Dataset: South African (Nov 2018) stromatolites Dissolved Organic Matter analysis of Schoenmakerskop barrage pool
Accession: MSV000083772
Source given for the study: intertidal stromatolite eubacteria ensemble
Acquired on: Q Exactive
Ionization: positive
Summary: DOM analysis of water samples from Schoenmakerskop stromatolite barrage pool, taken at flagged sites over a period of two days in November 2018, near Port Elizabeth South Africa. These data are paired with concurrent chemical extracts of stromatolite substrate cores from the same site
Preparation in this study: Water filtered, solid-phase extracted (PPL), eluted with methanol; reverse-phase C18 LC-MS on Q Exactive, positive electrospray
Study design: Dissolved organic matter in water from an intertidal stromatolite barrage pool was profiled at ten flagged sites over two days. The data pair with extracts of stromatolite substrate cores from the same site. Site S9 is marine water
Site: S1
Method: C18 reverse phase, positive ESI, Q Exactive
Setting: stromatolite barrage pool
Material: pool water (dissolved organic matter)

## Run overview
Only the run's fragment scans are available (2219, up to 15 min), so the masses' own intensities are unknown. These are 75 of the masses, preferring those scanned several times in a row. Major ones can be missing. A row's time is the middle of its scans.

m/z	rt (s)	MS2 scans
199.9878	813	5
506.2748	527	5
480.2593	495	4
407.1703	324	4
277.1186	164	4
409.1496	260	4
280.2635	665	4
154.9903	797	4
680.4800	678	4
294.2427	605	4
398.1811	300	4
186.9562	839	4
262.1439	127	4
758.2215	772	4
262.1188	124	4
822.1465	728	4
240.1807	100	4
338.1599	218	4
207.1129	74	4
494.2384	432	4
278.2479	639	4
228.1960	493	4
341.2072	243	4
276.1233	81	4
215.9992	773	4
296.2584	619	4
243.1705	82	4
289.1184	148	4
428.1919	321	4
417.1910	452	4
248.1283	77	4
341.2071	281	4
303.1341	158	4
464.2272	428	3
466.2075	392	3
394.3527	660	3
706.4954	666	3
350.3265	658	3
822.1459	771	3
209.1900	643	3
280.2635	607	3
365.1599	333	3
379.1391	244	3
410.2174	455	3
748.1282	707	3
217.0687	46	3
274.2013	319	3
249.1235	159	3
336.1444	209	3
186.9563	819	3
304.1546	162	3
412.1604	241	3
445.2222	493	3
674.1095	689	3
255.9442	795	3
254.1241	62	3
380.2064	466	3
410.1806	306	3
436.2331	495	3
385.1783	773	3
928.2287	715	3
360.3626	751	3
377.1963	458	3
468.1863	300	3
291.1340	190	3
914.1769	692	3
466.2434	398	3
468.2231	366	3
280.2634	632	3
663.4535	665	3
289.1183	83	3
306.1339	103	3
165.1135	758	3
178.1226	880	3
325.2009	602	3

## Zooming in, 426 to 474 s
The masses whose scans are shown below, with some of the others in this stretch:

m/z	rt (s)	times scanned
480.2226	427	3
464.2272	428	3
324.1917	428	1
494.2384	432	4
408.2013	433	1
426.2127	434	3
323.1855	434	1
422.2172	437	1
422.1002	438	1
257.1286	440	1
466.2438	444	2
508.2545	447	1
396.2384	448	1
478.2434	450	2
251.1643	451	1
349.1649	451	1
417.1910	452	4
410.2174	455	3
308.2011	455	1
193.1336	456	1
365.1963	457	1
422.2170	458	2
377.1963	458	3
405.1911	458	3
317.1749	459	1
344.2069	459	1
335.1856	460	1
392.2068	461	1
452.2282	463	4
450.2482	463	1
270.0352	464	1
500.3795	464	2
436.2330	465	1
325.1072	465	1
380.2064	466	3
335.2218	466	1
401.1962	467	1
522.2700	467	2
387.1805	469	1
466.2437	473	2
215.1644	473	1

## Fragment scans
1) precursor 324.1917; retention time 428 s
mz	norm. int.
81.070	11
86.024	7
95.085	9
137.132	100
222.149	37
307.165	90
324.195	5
Ion C16H26N3O4+, likely [M+NH4]+ of C16H22N2O4; structure open.
Assigned peaks: 324.195 = C16H26N3O4+ (precursor); 307.165 = C16H23N2O4+; 222.149 = C13H20NO2+; 137.132 = C10H17+; 95.085 = C7H11+; 86.024 = C3H4NO2+; 81.070 = C6H9+

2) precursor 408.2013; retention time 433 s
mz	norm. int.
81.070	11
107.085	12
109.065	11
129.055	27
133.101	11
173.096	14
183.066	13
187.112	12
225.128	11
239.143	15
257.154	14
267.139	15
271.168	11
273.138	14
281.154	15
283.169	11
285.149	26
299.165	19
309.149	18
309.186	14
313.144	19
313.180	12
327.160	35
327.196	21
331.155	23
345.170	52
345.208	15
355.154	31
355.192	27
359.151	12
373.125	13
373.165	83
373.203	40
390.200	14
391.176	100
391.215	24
Ion C21H30NO7+, likely [M+NH4]+ of C21H26O7; structure open.
Assigned peaks: 391.176 = C21H27O7+; 373.165 = C21H25O6+; 355.154 = C21H23O5+; 345.170 = C20H25O5+; 331.155 = C19H23O5+; 313.180 = C20H25O3+; 313.144 = C19H21O4+; 309.149 = C20H21O3+; 285.149 = C18H21O3+; 283.169 = C19H23O2+; 281.154 = C19H21O2+; 271.168 = C18H23O2+; 267.139 = C18H19O2+; 257.154 = C17H21O2+; 239.143 = C17H19O+; 225.128 = C16H17O+; 187.112 = C13H15O+; 183.066 = C9H11O4+; 173.096 = C12H13O+; 133.101 = C10H13+; 129.055 = C6H9O3+; 109.065 = C7H9O+; 107.085 = C8H11+; 81.070 = C6H9+

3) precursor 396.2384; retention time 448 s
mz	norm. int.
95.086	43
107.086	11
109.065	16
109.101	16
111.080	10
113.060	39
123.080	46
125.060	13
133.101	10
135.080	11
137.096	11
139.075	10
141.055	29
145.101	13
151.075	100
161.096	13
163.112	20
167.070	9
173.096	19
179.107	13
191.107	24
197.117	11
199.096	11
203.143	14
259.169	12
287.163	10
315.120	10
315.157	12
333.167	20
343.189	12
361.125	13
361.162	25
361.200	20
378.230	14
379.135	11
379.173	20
Ion C21H34NO6+, likely [M+NH4]+ of C21H30O6; structure open.
Assigned peaks: 361.200 = C21H29O5+; 259.169 = C17H23O2+; 203.143 = C14H19O+; 199.096 = C10H15O4+; 197.117 = C11H17O3+; 191.107 = C12H15O2+; 179.107 = C11H15O2+; 173.096 = C12H13O+; 167.070 = C9H11O3+; 163.112 = C11H15O+; 161.096 = C11H13O+; 151.075 = C9H11O2+; 145.101 = C11H13+; 141.055 = C7H9O3+; 139.075 = C8H11O2+; 137.096 = C9H13O+; 135.080 = C9H11O+; 133.101 = C10H13+; 125.060 = C7H9O2+; 123.080 = C8H11O+; 113.060 = C6H9O2+; 111.080 = C7H11O+; 109.101 = C8H13+; 109.065 = C7H9O+; 107.086 = C8H11+; 95.086 = C7H11+

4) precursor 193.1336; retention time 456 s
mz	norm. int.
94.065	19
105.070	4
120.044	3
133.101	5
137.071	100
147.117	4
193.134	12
Ion C11H17N2O+, likely [M+H]+ of C11H16N2O; structure open. Class: Benzene and substituted derivatives.
Assigned peaks: 193.134 = C11H17N2O+ (precursor); 137.071 = C7H9N2O+; 133.101 = C10H13+; 94.065 = C6H8N+

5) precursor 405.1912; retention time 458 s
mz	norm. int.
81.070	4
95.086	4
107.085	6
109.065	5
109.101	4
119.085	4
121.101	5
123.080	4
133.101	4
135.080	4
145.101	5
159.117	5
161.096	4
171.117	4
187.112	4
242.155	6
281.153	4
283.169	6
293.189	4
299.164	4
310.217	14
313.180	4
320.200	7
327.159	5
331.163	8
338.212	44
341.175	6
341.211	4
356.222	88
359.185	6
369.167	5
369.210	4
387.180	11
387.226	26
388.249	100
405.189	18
Ion C22H29O7+, likely [M+H]+ of C22H28O7; structure open. Much of the strong signal is not assigned to this ion.

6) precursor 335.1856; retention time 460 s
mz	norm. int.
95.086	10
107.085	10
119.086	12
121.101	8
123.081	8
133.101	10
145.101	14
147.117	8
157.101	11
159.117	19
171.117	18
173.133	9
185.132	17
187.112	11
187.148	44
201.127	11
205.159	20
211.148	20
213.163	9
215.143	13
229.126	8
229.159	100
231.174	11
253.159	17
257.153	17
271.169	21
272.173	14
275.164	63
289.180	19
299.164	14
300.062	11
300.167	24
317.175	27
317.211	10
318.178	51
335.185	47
Ion C19H27O5+, likely [M+H]+ of C19H26O5; structure open.
Assigned peaks: 335.185 = C19H27O5+ (precursor); 317.175 = C19H25O4+; 299.164 = C19H23O3+; 289.180 = C18H25O3+; 275.164 = C17H23O3+; 271.169 = C18H23O2+; 257.153 = C17H21O2+; 253.159 = C18H21O+; 231.174 = C16H23O+; 229.159 = C16H21O+; 215.143 = C15H19O+; 213.163 = C16H21+; 211.148 = C16H19+; 205.159 = C14H21O+; 201.127 = C14H17O+; 187.148 = C14H19+; 187.112 = C13H15O+; 185.132 = C14H17+; 173.133 = C13H17+; 171.117 = C13H15+; 159.117 = C12H15+; 157.101 = C12H13+; 147.117 = C11H15+; 145.101 = C11H13+; 133.101 = C10H13+; 123.081 = C8H11O+; 121.101 = C9H13+; 119.086 = C9H11+; 107.085 = C8H11+; 95.086 = C7H11+

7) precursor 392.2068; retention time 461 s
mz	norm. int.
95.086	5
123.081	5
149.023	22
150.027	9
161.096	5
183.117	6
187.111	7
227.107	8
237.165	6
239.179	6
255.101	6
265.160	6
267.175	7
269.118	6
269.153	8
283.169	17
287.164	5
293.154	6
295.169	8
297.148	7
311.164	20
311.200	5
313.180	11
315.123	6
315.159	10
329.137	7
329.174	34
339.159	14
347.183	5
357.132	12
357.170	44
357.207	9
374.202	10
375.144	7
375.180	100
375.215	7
Ion C21H30NO6+, likely [M+NH4]+ of C21H26O6; structure open.
Assigned peaks: 375.180 = C21H27O6+; 357.170 = C21H25O5+; 339.159 = C21H23O4+; 329.174 = C20H25O4+; 329.137 = C19H21O5+; 315.159 = C19H23O4+; 315.123 = C18H19O5+; 313.180 = C20H25O3+; 311.164 = C20H23O3+; 297.148 = C19H21O3+; 295.169 = C20H23O2+; 293.154 = C20H21O2+; 287.164 = C18H23O3+; 283.169 = C19H23O2+; 269.153 = C18H21O2+; 267.175 = C19H23O+; 239.179 = C18H23+; 227.107 = C15H15O2+; 187.111 = C13H15O+; 183.117 = C14H15+; 161.096 = C11H13O+; 149.023 = C8H5O3+; 123.081 = C8H11O+; 95.086 = C7H11+

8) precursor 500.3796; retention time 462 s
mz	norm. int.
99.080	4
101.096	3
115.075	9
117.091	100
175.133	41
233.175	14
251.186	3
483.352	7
Likely PPG (8), CC(O)COC(C)COC(C)COC(C)COC(C)COC(C)COC(C)COC(C)CO (C24H50O9, [M+NH4]+). Class: Organooxygen compounds.
Assigned peaks: 483.352 = C24H51O9+; 233.175 = C12H25O4+; 175.133 = C9H19O3+; 117.091 = C6H13O2+; 115.075 = C6H11O2+
Possible structures for C24H50O9 [M+NH4]+ (probability): PPG (8), CC(O)COC(C)COC(C)COC(C)COC(C)COC(C)COC(C)COC(C)CO (0.77); OCCCOCCCOCCCOCCCOCCCOCCCOCCCOCCCO (0.05); CC(O)COC(C)COC(C)COC(C)COCC(C)OCC(C)OCC(C)OCC(C)O (0.04); none of these (0.14)

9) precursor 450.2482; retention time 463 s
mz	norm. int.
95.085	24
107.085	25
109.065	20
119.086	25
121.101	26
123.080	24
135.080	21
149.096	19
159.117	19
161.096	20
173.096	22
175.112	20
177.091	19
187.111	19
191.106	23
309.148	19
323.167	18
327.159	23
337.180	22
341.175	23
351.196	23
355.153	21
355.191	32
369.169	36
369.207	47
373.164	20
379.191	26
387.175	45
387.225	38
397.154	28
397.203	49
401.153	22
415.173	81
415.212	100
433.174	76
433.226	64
The ion is C24H36NO7+.
Assigned peaks: 415.212 = C24H31O6+; 387.225 = C19H33NO7+•; 379.191 = C24H27O4+; 373.164 = C21H25O6+; 369.207 = C23H29O4+; 369.169 = C22H25O5+; 355.191 = C22H27O4+; 355.153 = C21H23O5+; 351.196 = C23H27O3+; 341.175 = C21H25O4+; 337.180 = C22H25O3+; 191.106 = C12H15O2+; 187.111 = C13H15O+; 177.091 = C11H13O2+; 175.112 = C12H15O+; 173.096 = C12H13O+; 161.096 = C11H13O+; 159.117 = C12H15+; 149.096 = C10H13O+; 135.080 = C9H11O+; 123.080 = C8H11O+; 121.101 = C9H13+; 119.086 = C9H11+; 109.065 = C7H9O+; 107.085 = C8H11+; 95.085 = C7H11+

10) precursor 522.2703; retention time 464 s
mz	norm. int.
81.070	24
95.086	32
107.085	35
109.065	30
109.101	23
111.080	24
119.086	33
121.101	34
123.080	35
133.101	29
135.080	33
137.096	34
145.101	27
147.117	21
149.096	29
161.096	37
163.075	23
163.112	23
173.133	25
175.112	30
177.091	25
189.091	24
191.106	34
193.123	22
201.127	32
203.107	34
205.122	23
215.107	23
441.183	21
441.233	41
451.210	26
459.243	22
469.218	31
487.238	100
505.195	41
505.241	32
Best ion formula, uncertain: C27H40NO9+.
Assigned peaks: 215.107 = C14H15O2+; 205.122 = C13H17O2+; 203.107 = C13H15O2+; 201.127 = C14H17O+; 193.123 = C12H17O2+; 191.106 = C12H15O2+; 189.091 = C12H13O2+; 177.091 = C11H13O2+; 175.112 = C12H15O+; 173.133 = C13H17+; 163.112 = C11H15O+; 163.075 = C10H11O2+; 161.096 = C11H13O+; 149.096 = C10H13O+; 147.117 = C11H15+; 145.101 = C11H13+; 137.096 = C9H13O+; 135.080 = C9H11O+; 133.101 = C10H13+; 123.080 = C8H11O+; 121.101 = C9H13+; 119.086 = C9H11+; 111.080 = C7H11O+; 109.101 = C8H13+; 109.065 = C7H9O+; 107.085 = C8H11+; 95.086 = C7H11+; 81.070 = C6H9+

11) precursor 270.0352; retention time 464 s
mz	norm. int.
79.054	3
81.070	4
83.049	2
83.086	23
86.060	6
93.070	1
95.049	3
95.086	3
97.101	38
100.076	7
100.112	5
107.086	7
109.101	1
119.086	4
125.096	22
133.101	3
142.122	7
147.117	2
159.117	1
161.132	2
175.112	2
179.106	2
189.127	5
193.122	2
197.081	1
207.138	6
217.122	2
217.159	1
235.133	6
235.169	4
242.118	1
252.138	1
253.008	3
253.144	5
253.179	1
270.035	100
Formula candidates: C12H13ClNO2S+, score 0.78. If right, neutral C12H12ClNO2S, [M+H]+. Under C12H13ClNO2S+: assigned ions: 253.008 C12H10ClO2S+, 133.101 C10H13+, 119.086 C9H11+, 107.086 C8H11+, 100.076 C5H10NO+, 95.086 C7H11+, 95.049 C6H7O+, 86.060 C4H8NO+, 83.086 C6H11+, 81.070 C6H9+, 79.054 C6H7+. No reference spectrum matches.

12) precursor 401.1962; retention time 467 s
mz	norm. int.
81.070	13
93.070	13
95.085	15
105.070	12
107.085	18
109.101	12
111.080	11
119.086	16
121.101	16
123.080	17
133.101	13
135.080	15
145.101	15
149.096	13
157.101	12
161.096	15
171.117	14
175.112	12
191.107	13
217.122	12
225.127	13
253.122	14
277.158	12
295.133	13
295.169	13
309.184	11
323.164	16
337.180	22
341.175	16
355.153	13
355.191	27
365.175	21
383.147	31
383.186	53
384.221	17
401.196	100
[M+H]+ of C23H28O6; a weak lead is CC12CCC(=O)C=C1CC(C(=O)O)C1C3CCC4(CCC(=O)O4)C3(C)CC3OC312 or something close to it.
Assigned peaks: 401.196 = C23H29O6+ (precursor); 383.186 = C23H27O5+; 365.175 = C23H25O4+; 355.191 = C22H27O4+; 355.153 = C21H23O5+; 341.175 = C21H25O4+; 337.180 = C22H25O3+; 323.164 = C21H23O3+; 309.184 = C21H25O2+; 295.169 = C20H23O2+; 295.133 = C19H19O3+; 277.158 = C20H21O+; 253.122 = C17H17O2+; 225.127 = C16H17O+; 217.122 = C14H17O2+; 191.107 = C12H15O2+; 175.112 = C12H15O+; 171.117 = C13H15+; 161.096 = C11H13O+; 157.101 = C12H13+; 149.096 = C10H13O+; 145.101 = C11H13+; 135.080 = C9H11O+; 133.101 = C10H13+; 123.080 = C8H11O+; 121.101 = C9H13+; 119.086 = C9H11+; 111.080 = C7H11O+; 109.101 = C8H13+; 107.085 = C8H11+; 105.070 = C8H9+; 95.085 = C7H11+; 93.070 = C7H9+; 81.070 = C6H9+
Possible structures for C23H28O6 [M+H]+ (probability): CC12CCC(=O)C=C1CC(C(=O)O)C1C3CCC4(CCC(=O)O4)C3(C)CC3OC312 (0.19); CC12CC3OC34C(C3CC5(CC(=O)CCC54C)OC3=O)C1CCC21CCC(=O)O1 (0.06); CC12CCC(=O)C=C1CC(C(=O)O)C1C2C(=O)CC2(C)C1CCC21CCC(=O)O1 (0.05); CC12CCC(=O)C=C1C(O)C1C(=O)OC23CCC2(C)C(CCC24CCC(=O)O4)C13 (0.04); none of these (0.66)

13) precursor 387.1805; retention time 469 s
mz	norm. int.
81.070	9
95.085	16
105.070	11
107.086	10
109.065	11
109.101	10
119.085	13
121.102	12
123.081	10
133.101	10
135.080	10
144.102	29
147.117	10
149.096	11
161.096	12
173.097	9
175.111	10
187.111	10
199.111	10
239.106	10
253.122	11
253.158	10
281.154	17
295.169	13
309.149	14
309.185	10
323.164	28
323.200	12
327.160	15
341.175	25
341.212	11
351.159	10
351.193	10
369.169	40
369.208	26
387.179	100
The ion is C22H27O6+.
Assigned peaks: 387.179 = C22H27O6+ (precursor); 369.169 = C22H25O5+; 351.159 = C22H23O4+; 341.175 = C21H25O4+; 327.160 = C20H23O4+; 323.164 = C21H23O3+; 309.185 = C21H25O2+; 309.149 = C20H21O3+; 295.169 = C20H23O2+; 281.154 = C19H21O2+; 253.158 = C18H21O+; 253.122 = C17H17O2+; 239.106 = C16H15O2+; 199.111 = C14H15O+; 187.111 = C13H15O+; 175.111 = C12H15O+; 173.097 = C12H13O+; 161.096 = C11H13O+; 149.096 = C10H13O+; 147.117 = C11H15+; 135.080 = C9H11O+; 133.101 = C10H13+; 123.081 = C8H11O+; 121.102 = C9H13+; 119.085 = C9H11+; 109.101 = C8H13+; 109.065 = C7H9O+; 107.086 = C8H11+; 105.070 = C8H9+; 95.085 = C7H11+; 81.070 = C6H9+

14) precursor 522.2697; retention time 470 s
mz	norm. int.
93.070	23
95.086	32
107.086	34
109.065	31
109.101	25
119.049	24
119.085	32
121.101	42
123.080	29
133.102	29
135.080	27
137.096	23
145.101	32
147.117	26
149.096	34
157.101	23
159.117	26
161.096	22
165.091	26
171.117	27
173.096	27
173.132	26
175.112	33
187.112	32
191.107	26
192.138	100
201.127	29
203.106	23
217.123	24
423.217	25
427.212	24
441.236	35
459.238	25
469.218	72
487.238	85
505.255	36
The ion is C27H40NO9+.
Assigned peaks: 459.238 = C26H35O7+; 441.236 = C22H35NO8+•; 427.212 = C25H31O6+; 423.217 = C26H31O5+; 217.123 = C14H17O2+; 203.106 = C13H15O2+; 201.127 = C14H17O+; 192.138 = C12H18NO+; 191.107 = C12H15O2+; 187.112 = C13H15O+; 175.112 = C12H15O+; 173.132 = C13H17+; 173.096 = C12H13O+; 171.117 = C13H15+; 165.091 = C10H13O2+; 161.096 = C11H13O+; 159.117 = C12H15+; 157.101 = C12H13+; 149.096 = C10H13O+; 147.117 = C11H15+; 145.101 = C11H13+; 137.096 = C9H13O+; 135.080 = C9H11O+; 133.102 = C10H13+; 123.080 = C8H11O+; 121.101 = C9H13+; 119.085 = C9H11+; 119.049 = C8H7O+; 109.101 = C8H13+; 109.065 = C7H9O+; 107.086 = C8H11+; 95.086 = C7H11+; 93.070 = C7H9+

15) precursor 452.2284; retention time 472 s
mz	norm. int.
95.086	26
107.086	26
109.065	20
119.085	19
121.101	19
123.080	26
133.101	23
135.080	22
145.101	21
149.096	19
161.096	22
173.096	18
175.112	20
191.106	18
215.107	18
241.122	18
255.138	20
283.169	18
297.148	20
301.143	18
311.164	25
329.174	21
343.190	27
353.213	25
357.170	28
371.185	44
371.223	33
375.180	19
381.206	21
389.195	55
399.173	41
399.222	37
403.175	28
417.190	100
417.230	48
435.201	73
Ion C23H34NO8+, likely [M+NH4]+ of C23H30O8; structure open.
Assigned peaks: 435.201 = C23H31O8+; 417.190 = C23H29O7+; 403.175 = C22H27O7+; 389.195 = C22H29O6+; 375.180 = C21H27O6+; 371.185 = C22H27O5+; 357.170 = C21H25O5+; 343.190 = C21H27O4+; 329.174 = C20H25O4+; 311.164 = C20H23O3+; 301.143 = C18H21O4+; 283.169 = C19H23O2+; 255.138 = C17H19O2+; 241.122 = C16H17O2+; 215.107 = C14H15O2+; 191.106 = C12H15O2+; 175.112 = C12H15O+; 173.096 = C12H13O+; 161.096 = C11H13O+; 149.096 = C10H13O+; 145.101 = C11H13+; 135.080 = C9H11O+; 133.101 = C10H13+; 123.080 = C8H11O+; 121.101 = C9H13+; 119.085 = C9H11+; 109.065 = C7H9O+; 107.086 = C8H11+; 95.086 = C7H11+

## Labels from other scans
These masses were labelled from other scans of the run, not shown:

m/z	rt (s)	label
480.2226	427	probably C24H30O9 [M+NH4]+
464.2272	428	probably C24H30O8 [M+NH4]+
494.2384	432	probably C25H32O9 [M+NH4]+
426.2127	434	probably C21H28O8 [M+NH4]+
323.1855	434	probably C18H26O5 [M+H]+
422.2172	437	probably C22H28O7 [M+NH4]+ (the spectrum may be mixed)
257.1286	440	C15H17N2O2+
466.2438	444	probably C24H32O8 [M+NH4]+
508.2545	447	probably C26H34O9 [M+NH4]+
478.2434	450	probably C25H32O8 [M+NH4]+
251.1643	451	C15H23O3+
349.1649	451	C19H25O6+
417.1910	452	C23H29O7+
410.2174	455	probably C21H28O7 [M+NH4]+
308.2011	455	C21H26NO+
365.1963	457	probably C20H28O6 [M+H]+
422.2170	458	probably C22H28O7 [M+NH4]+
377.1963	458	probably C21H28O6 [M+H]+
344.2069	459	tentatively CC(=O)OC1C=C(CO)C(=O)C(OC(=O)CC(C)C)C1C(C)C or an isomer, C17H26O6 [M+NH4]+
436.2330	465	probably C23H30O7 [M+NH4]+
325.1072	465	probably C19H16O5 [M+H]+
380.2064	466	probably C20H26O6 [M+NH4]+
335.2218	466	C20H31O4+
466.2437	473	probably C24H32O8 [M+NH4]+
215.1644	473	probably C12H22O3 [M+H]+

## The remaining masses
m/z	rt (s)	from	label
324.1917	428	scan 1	probably C16H22N2O4 [M+NH4]+
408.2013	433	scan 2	probably C21H26O7 [M+NH4]+
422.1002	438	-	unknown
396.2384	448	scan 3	probably C21H30O6 [M+NH4]+
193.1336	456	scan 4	probably C11H16N2O [M+H]+
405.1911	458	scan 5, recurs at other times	probably C22H28O7 [M+H]+ (the spectrum may be mixed) (perhaps background, or a peak's tail)
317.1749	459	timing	probably [M+H-H2O]+ of the molecule that gives 335.1856 (C19H26O5)
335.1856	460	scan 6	probably C19H26O5 [M+H]+
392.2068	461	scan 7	probably C21H26O6 [M+NH4]+
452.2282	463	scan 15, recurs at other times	probably C23H30O8 [M+NH4]+ (perhaps background, or a peak's tail)
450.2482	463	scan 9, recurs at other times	C24H36NO7+ (perhaps background, or a peak's tail)
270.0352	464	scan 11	unknown
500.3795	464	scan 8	likely PPG (8), C24H50O9 [M+NH4]+, usually a lab contaminant
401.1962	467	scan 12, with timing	tentatively CC12CCC(=O)C=C1CC(C(=O)O)C1C3CCC4(CCC(=O)O4)C3(C)CC3OC312 or an isomer, C23H28O6 [M+H]+, though it may just be [M+H-H2O]+ of the molecule that gives 436.2330 (C23H30O7)
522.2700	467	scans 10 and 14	tentatively C27H40NO9+
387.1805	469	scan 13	C22H27O6+

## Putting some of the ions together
- At 460 s, 2 masses probably come from one molecule, C19H26O5: 335.1856 [M+H]+ and 317.1749 [M+H-H2O]+.